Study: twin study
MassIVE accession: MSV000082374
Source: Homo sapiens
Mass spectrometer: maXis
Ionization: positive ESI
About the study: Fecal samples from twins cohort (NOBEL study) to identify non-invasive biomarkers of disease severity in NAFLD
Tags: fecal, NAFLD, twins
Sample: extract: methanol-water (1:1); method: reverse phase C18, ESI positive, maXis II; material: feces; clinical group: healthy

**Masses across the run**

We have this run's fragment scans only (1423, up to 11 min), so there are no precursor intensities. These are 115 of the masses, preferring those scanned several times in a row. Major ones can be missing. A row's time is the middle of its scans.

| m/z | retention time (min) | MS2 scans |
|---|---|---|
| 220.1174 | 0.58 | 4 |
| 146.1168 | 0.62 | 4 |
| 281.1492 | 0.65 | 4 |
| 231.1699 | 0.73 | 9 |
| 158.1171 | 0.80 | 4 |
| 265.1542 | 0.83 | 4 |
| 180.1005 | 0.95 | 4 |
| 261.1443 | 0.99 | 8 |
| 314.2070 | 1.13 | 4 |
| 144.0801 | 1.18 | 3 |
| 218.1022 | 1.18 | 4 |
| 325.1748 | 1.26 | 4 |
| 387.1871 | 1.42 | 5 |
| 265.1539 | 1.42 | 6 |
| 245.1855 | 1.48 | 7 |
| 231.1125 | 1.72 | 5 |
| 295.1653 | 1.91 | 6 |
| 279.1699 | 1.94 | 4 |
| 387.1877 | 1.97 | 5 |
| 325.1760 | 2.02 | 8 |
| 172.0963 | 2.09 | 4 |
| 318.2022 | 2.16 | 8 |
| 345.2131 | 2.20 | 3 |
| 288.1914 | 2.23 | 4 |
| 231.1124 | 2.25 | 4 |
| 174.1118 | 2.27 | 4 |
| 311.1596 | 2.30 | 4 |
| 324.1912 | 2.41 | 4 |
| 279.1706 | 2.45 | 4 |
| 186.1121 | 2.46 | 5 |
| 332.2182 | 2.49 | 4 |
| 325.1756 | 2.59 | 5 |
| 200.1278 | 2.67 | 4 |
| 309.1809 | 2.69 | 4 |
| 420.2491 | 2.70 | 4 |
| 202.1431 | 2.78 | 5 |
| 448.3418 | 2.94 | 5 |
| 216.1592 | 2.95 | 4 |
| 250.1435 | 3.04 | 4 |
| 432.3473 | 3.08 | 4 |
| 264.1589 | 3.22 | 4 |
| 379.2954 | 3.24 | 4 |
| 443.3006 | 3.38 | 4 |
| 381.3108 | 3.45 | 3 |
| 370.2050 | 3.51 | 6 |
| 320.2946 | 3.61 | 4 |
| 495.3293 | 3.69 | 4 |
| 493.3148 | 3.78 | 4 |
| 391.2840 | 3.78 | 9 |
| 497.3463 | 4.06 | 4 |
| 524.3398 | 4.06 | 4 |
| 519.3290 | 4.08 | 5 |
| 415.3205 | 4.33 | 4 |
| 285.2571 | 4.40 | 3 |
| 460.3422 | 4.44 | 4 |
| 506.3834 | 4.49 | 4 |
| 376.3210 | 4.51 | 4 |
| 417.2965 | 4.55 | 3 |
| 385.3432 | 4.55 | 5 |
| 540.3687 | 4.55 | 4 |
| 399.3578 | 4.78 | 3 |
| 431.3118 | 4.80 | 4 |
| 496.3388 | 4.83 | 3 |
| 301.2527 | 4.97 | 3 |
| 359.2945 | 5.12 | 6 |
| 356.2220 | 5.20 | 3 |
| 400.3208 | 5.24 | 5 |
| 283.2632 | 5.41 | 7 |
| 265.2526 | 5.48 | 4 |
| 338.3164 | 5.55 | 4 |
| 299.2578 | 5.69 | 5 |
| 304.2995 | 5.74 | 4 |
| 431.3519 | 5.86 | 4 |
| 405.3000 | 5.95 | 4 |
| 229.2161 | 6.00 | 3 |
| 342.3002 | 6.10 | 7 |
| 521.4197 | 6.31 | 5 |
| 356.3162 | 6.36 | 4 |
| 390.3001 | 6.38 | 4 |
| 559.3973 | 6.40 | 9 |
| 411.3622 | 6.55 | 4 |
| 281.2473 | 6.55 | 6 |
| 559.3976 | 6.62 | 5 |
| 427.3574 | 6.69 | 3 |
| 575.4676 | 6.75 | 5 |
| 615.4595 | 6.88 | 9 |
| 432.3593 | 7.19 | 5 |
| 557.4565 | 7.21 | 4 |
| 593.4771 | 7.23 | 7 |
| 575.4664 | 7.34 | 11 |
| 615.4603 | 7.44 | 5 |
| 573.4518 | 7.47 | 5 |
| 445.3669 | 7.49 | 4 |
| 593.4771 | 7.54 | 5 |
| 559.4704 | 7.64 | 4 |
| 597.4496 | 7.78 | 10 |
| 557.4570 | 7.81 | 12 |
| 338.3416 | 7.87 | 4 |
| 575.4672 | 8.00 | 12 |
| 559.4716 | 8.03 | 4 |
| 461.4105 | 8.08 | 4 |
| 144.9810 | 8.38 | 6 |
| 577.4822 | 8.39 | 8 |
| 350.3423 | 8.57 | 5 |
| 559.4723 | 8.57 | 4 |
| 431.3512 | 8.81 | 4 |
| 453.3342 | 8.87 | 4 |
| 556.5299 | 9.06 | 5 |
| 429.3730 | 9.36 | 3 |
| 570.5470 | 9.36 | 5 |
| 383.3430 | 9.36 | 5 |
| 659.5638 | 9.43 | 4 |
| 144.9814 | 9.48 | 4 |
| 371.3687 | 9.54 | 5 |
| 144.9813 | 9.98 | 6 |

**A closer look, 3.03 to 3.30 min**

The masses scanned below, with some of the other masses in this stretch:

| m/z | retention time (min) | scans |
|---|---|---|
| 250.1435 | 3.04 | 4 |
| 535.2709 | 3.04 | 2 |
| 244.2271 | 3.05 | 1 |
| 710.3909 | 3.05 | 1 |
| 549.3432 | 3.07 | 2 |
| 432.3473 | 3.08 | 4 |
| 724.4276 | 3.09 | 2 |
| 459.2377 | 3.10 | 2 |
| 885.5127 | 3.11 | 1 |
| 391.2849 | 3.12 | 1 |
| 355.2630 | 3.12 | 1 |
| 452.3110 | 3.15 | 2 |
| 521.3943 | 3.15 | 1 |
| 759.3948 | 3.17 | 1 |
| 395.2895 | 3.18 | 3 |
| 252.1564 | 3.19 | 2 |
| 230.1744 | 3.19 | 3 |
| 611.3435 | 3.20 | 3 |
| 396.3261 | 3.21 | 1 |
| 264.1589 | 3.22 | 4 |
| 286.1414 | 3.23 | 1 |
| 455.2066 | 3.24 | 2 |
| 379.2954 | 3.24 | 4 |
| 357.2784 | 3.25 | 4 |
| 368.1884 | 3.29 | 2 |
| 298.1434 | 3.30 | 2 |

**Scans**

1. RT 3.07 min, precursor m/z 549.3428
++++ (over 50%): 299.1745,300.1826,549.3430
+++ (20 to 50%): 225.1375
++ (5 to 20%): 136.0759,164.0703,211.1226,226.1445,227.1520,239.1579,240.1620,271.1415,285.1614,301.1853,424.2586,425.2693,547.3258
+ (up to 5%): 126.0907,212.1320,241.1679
Likely formula C32H44N4O4 ([M+H]+, ion C32H45N4O4+). Class: Tetrapyrroles and derivatives. This scan alone may not settle the call.
Peak formulas, by exact mass: m/z 126.0907 C7H12NO+ | m/z 164.0703 C9H10NO2+ | m/z 211.1226 C14H15N2+ | m/z 225.1375 C15H17N2+ | m/z 227.1520 C15H19N2+ | m/z 241.1679 C16H21N2+ | m/z 271.1415 C16H19N2O2+ | m/z 285.1614 C22H21+ | m/z 299.1745 C18H23N2O2+ | m/z 425.2693 C30H35NO+• | m/z 549.3430 C32H45N4O4+ precursor

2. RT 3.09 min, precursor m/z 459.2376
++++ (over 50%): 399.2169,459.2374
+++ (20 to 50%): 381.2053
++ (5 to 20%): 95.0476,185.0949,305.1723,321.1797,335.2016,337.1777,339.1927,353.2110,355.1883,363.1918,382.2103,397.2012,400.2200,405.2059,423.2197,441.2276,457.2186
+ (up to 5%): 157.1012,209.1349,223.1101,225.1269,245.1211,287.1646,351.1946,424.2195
Ion formula C26H35O7+; adduct and structure open. This scan alone may not settle the call.

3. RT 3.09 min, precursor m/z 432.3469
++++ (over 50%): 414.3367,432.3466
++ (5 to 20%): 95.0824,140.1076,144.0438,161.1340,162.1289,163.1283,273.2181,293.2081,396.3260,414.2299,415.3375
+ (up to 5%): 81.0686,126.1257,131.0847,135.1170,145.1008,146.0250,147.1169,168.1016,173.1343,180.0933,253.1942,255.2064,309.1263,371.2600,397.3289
Ion formula C27H46NO3+; adduct and structure open. This scan alone may not settle the call.

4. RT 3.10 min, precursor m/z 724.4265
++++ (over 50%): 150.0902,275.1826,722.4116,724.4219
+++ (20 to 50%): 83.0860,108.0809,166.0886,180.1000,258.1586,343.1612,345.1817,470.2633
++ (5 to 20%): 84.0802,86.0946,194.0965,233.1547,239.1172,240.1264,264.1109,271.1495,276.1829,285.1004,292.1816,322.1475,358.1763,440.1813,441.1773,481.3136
Fragments with one fitting formula: 150.0902 C9H12NO+, 84.0802 C5H10N+. Commonly read as 84.0802 (lysine or pipecolate immonium), though other structures fit. No confident formula. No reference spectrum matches.

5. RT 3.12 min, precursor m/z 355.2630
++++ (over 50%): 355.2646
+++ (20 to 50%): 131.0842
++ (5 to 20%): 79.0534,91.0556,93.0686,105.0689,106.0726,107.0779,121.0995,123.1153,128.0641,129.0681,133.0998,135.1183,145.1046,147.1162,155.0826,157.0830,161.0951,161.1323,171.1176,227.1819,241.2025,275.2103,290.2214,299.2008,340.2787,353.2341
Fragments with one fitting formula: 147.1162 C11H15+, 133.0998 C10H13+, 131.0842 C10H11+, 105.0689 C8H9+, 79.0534 C6H7+. No confident formula. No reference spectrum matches.

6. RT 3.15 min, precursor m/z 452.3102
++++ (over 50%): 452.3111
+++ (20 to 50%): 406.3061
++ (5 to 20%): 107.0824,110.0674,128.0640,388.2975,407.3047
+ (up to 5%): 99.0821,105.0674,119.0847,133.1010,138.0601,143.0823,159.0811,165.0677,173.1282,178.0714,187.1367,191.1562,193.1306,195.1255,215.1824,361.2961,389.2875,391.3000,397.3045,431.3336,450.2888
Ion formula probably C24H42N3O5+. This scan alone may not settle the call.

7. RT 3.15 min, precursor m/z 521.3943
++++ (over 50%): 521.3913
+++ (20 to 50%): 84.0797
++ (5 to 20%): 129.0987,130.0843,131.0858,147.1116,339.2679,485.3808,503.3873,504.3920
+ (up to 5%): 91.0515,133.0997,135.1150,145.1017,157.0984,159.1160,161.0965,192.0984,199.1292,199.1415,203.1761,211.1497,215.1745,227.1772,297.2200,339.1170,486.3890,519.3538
Likely formula C30H52N2O5 ([M+H]+, ion C30H53N2O5+).

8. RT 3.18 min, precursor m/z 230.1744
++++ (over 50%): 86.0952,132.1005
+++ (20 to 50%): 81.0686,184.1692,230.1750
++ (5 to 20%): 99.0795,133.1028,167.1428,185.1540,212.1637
Likely formula C12H23NO3 ([M+H]+, ion C12H24NO3+). Class: Carboxylic acids and derivatives.
Peak formulas, by exact mass: m/z 81.0686 C6H9+ | m/z 86.0952 C5H12N+ | m/z 99.0795 C6H11O+ | m/z 132.1005 C6H14NO2+ loss of C6H10O | m/z 167.1428 C11H19O+ loss of CH5NO2 | m/z 184.1692 C11H22NO+ loss of CH2O2 | m/z 212.1637 C12H22NO2+ loss of H2O | m/z 230.1750 C12H24NO3+ precursor

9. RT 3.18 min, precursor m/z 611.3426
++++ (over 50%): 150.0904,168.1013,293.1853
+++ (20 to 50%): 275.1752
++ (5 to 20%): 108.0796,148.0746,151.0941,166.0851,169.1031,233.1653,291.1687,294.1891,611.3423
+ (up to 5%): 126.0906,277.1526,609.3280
Likely formula C33H46N4O7 ([M+H]+, ion C33H47N4O7+). Class: Tetrapyrroles and derivatives.
Peak formulas, by exact mass: m/z 108.0796 C7H10N+ | m/z 126.0906 C7H12NO+ | m/z 148.0746 C9H10NO+ | m/z 150.0904 C9H12NO+ | m/z 166.0851 C9H12NO2+ | m/z 168.1013 C9H14NO2+ | m/z 277.1526 C15H21N2O3+ | m/z 291.1687 C16H23N2O3+ | m/z 293.1853 C16H25N2O3+ | m/z 611.3423 C33H47N4O7+ precursor

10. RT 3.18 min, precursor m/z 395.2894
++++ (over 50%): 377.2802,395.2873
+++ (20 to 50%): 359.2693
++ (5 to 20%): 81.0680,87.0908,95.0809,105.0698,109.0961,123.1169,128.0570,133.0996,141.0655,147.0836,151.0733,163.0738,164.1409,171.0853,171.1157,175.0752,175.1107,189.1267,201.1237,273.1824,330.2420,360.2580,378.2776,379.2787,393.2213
Ion formula probably C22H39N2O4+. This scan alone may not settle the call.

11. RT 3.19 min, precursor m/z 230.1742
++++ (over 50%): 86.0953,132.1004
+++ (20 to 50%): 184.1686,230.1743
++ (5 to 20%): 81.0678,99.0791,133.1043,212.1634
Likely formula C12H23NO3 ([M+H]+, ion C12H24NO3+). Class: Carboxylic acids and derivatives.
Peak formulas, by exact mass: m/z 86.0953 C5H12N+ | m/z 99.0791 C6H11O+ | m/z 132.1004 C6H14NO2+ loss of C6H10O | m/z 184.1686 C11H22NO+ loss of CH2O2 | m/z 212.1634 C12H22NO2+ loss of H2O | m/z 230.1743 C12H24NO3+ precursor

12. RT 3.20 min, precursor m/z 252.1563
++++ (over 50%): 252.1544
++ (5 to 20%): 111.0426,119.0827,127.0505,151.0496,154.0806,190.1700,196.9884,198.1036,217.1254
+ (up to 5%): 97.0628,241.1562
Appears at about the same time as scan 8, and together they fit one molecule, C12H23NO3, as [M+H]+ there and [M+Na]+ here. That would make the ion C12H23NNaO3+.

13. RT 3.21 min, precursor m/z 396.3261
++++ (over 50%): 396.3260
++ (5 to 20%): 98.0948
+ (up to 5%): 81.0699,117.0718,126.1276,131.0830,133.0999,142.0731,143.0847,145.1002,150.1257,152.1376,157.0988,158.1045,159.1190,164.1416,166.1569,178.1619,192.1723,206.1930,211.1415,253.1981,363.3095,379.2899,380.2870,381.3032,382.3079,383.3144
Fragments with one fitting formula: 145.1002 C11H13+, 143.0847 C11H11+, 133.0999 C10H13+, 81.0699 C6H9+. No confident formula. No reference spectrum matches.

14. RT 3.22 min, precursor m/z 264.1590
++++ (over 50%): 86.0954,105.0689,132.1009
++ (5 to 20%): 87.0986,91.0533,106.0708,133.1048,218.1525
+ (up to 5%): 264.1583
Likely formula C15H21NO3 ([M+H]+, ion C15H22NO3+). Class: Carboxylic acids and derivatives.
Peak formulas, by exact mass: m/z 86.0954 C5H12N+ | m/z 91.0533 C7H7+ | m/z 105.0689 C8H9+ | m/z 132.1009 C6H14NO2+ | m/z 218.1525 C14H20NO+ loss of CH2O2 | m/z 264.1583 C15H22NO3+ precursor

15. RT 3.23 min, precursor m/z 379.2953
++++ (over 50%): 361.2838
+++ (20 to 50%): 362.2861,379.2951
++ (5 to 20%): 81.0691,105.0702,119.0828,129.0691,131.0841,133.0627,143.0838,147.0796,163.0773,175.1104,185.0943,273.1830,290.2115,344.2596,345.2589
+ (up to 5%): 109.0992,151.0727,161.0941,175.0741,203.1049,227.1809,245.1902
Ion formula probably C22H39N2O3+. This scan alone may not settle the call.
Peak formulas, by exact mass: m/z 81.0691 C6H9+ | m/z 105.0702 C8H9+ | m/z 129.0691 C10H9+ | m/z 131.0841 C10H11+ | m/z 143.0838 C11H11+ | m/z 147.0796 C10H11O+ | m/z 175.0741 C11H11O2+ | m/z 175.1104 C12H15O+ | m/z 185.0943 C13H13O+ | m/z 203.1049 C13H15O2+ | m/z 361.2838 C22H37N2O2+ loss of H2O | m/z 379.2951 C22H39N2O3+ precursor

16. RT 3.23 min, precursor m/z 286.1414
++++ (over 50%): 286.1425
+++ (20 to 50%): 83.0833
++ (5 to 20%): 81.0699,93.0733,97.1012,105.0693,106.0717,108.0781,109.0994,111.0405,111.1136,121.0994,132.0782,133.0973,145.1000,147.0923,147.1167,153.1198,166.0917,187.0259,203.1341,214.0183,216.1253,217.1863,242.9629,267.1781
Appears at about the same time as scan 14, and the two masses fit one molecule, C15H21NO3, as [M+H]+ there and [M+Na]+ here. Without that clue: Fragments with one fitting formula: 145.1000 C11H13+, 105.0693 C8H9+, 97.1012 C7H13+, 81.0699 C6H9+. No confident formula. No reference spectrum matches.

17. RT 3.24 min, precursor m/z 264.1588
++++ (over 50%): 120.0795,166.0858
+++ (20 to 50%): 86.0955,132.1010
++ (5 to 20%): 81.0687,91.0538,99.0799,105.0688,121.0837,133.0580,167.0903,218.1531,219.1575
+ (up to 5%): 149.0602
Likely formula C15H21NO3 ([M+H]+, ion C15H22NO3+).
Peak formulas, by exact mass: m/z 81.0687 C6H9+ | m/z 86.0955 C5H12N+ | m/z 91.0538 C7H7+ | m/z 99.0799 C6H11O+ | m/z 105.0688 C8H9+ | m/z 120.0795 C8H10N+ | m/z 132.1010 C6H14NO2+ | m/z 166.0858 C9H12NO2+ loss of C6H10O | m/z 218.1531 C14H20NO+ loss of CH2O2

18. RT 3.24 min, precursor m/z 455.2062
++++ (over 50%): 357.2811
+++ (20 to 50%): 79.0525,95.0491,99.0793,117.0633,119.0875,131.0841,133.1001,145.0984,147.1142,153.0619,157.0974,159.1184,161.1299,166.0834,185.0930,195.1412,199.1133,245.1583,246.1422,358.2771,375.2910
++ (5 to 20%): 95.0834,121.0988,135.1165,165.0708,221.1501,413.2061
Ion formula C26H31O7+; adduct and structure open. This scan alone may not settle the call. Much of the strong signal is not assigned to this ion.

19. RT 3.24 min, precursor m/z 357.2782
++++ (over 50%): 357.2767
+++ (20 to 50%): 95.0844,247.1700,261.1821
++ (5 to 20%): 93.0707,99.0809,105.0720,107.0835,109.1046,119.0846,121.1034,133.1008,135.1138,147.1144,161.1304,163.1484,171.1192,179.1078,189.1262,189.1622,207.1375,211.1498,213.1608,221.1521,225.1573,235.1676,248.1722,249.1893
Ion formula C24H37O2+; adduct and structure open.

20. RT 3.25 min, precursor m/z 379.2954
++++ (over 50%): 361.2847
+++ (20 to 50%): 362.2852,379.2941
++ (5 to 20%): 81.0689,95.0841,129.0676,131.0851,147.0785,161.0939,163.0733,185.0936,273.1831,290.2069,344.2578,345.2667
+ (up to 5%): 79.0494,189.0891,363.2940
Ion formula probably C22H39N2O3+. This scan alone may not settle the call.

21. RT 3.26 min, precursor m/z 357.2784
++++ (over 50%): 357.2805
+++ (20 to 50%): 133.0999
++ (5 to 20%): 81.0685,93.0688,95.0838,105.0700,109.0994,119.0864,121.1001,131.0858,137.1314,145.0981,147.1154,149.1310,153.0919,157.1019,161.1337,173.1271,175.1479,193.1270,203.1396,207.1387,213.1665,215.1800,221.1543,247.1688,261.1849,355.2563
Fragments with one fitting formula: 147.1154 C11H15+, 137.1314 C10H17+, 133.0999 C10H13+, 121.1001 C9H13+, 93.0688 C7H9+. No confident formula. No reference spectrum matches.

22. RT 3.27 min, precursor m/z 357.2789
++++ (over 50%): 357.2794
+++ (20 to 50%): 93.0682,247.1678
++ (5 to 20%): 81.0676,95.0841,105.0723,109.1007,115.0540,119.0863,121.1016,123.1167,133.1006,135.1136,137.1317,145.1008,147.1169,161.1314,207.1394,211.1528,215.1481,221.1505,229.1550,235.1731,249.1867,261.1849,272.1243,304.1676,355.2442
Fragments with one fitting formula: 161.1314 C12H17+, 145.1008 C11H13+, 137.1317 C10H17+, 133.1006 C10H13+, 115.0540 C9H7+, 109.1007 C8H13+. No confident formula. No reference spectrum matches.

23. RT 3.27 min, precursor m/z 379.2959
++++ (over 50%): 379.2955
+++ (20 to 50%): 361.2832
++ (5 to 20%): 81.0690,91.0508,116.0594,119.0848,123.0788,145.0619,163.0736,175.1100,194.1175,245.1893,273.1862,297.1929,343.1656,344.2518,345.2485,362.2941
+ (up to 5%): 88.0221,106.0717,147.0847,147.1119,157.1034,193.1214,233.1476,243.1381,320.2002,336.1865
Neutral losses: H2O to 361.2832. Fragments with one fitting formula: 147.1119 C6H15N2O2+, 119.0848 C9H11+, 81.0690 C6H9+. No confident formula. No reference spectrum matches.

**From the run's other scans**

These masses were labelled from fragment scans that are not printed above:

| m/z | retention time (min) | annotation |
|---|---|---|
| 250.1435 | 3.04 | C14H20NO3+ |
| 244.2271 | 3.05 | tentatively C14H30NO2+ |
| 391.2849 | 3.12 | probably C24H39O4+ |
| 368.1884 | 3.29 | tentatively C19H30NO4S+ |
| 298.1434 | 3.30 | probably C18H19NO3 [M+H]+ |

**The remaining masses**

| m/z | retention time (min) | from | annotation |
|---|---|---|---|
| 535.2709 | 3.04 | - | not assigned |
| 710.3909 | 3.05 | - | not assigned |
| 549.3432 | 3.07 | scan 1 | probably C32H44N4O4 [M+H]+ |
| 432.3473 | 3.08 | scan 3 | probably C27H46NO3+ |
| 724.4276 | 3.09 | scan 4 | not assigned |
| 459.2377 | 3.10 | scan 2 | probably C26H35O7+ |
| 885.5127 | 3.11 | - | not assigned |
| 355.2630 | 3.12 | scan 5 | not assigned |
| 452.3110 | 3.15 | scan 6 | tentatively C24H42N3O5+ |
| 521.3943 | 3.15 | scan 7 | probably C30H52N2O5 [M+H]+ |
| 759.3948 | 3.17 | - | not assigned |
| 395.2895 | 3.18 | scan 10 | tentatively C22H39N2O4+ |
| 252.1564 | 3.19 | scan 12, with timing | probably [M+Na]+ of the molecule that gives 230.1744 (C12H23NO3) |
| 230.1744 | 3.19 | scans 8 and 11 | probably C12H23NO3 [M+H]+ |
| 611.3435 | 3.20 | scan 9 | probably C33H46N4O7 [M+H]+ |
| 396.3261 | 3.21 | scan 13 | not assigned |
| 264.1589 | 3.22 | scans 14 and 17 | probably C15H21NO3 [M+H]+ |
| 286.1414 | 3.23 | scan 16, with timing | probably [M+Na]+ of the molecule that gives 264.1589 (C15H21NO3) |
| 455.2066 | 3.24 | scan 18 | probably C26H31O7+ (the spectrum may be mixed) |
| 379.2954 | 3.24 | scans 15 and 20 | tentatively C22H39N2O3+ |
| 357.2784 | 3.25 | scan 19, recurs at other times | probably C24H37O2+ (perhaps background, or a peak's tail) |

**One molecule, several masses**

- At 3.19 min, 2 masses probably come from one molecule, C12H23NO3: 230.1744 [M+H]+ and 252.1564 [M+Na]+.
- At 3.22 min, 2 masses probably come from one molecule, C15H21NO3: 264.1589 [M+H]+ and 286.1414 [M+Na]+.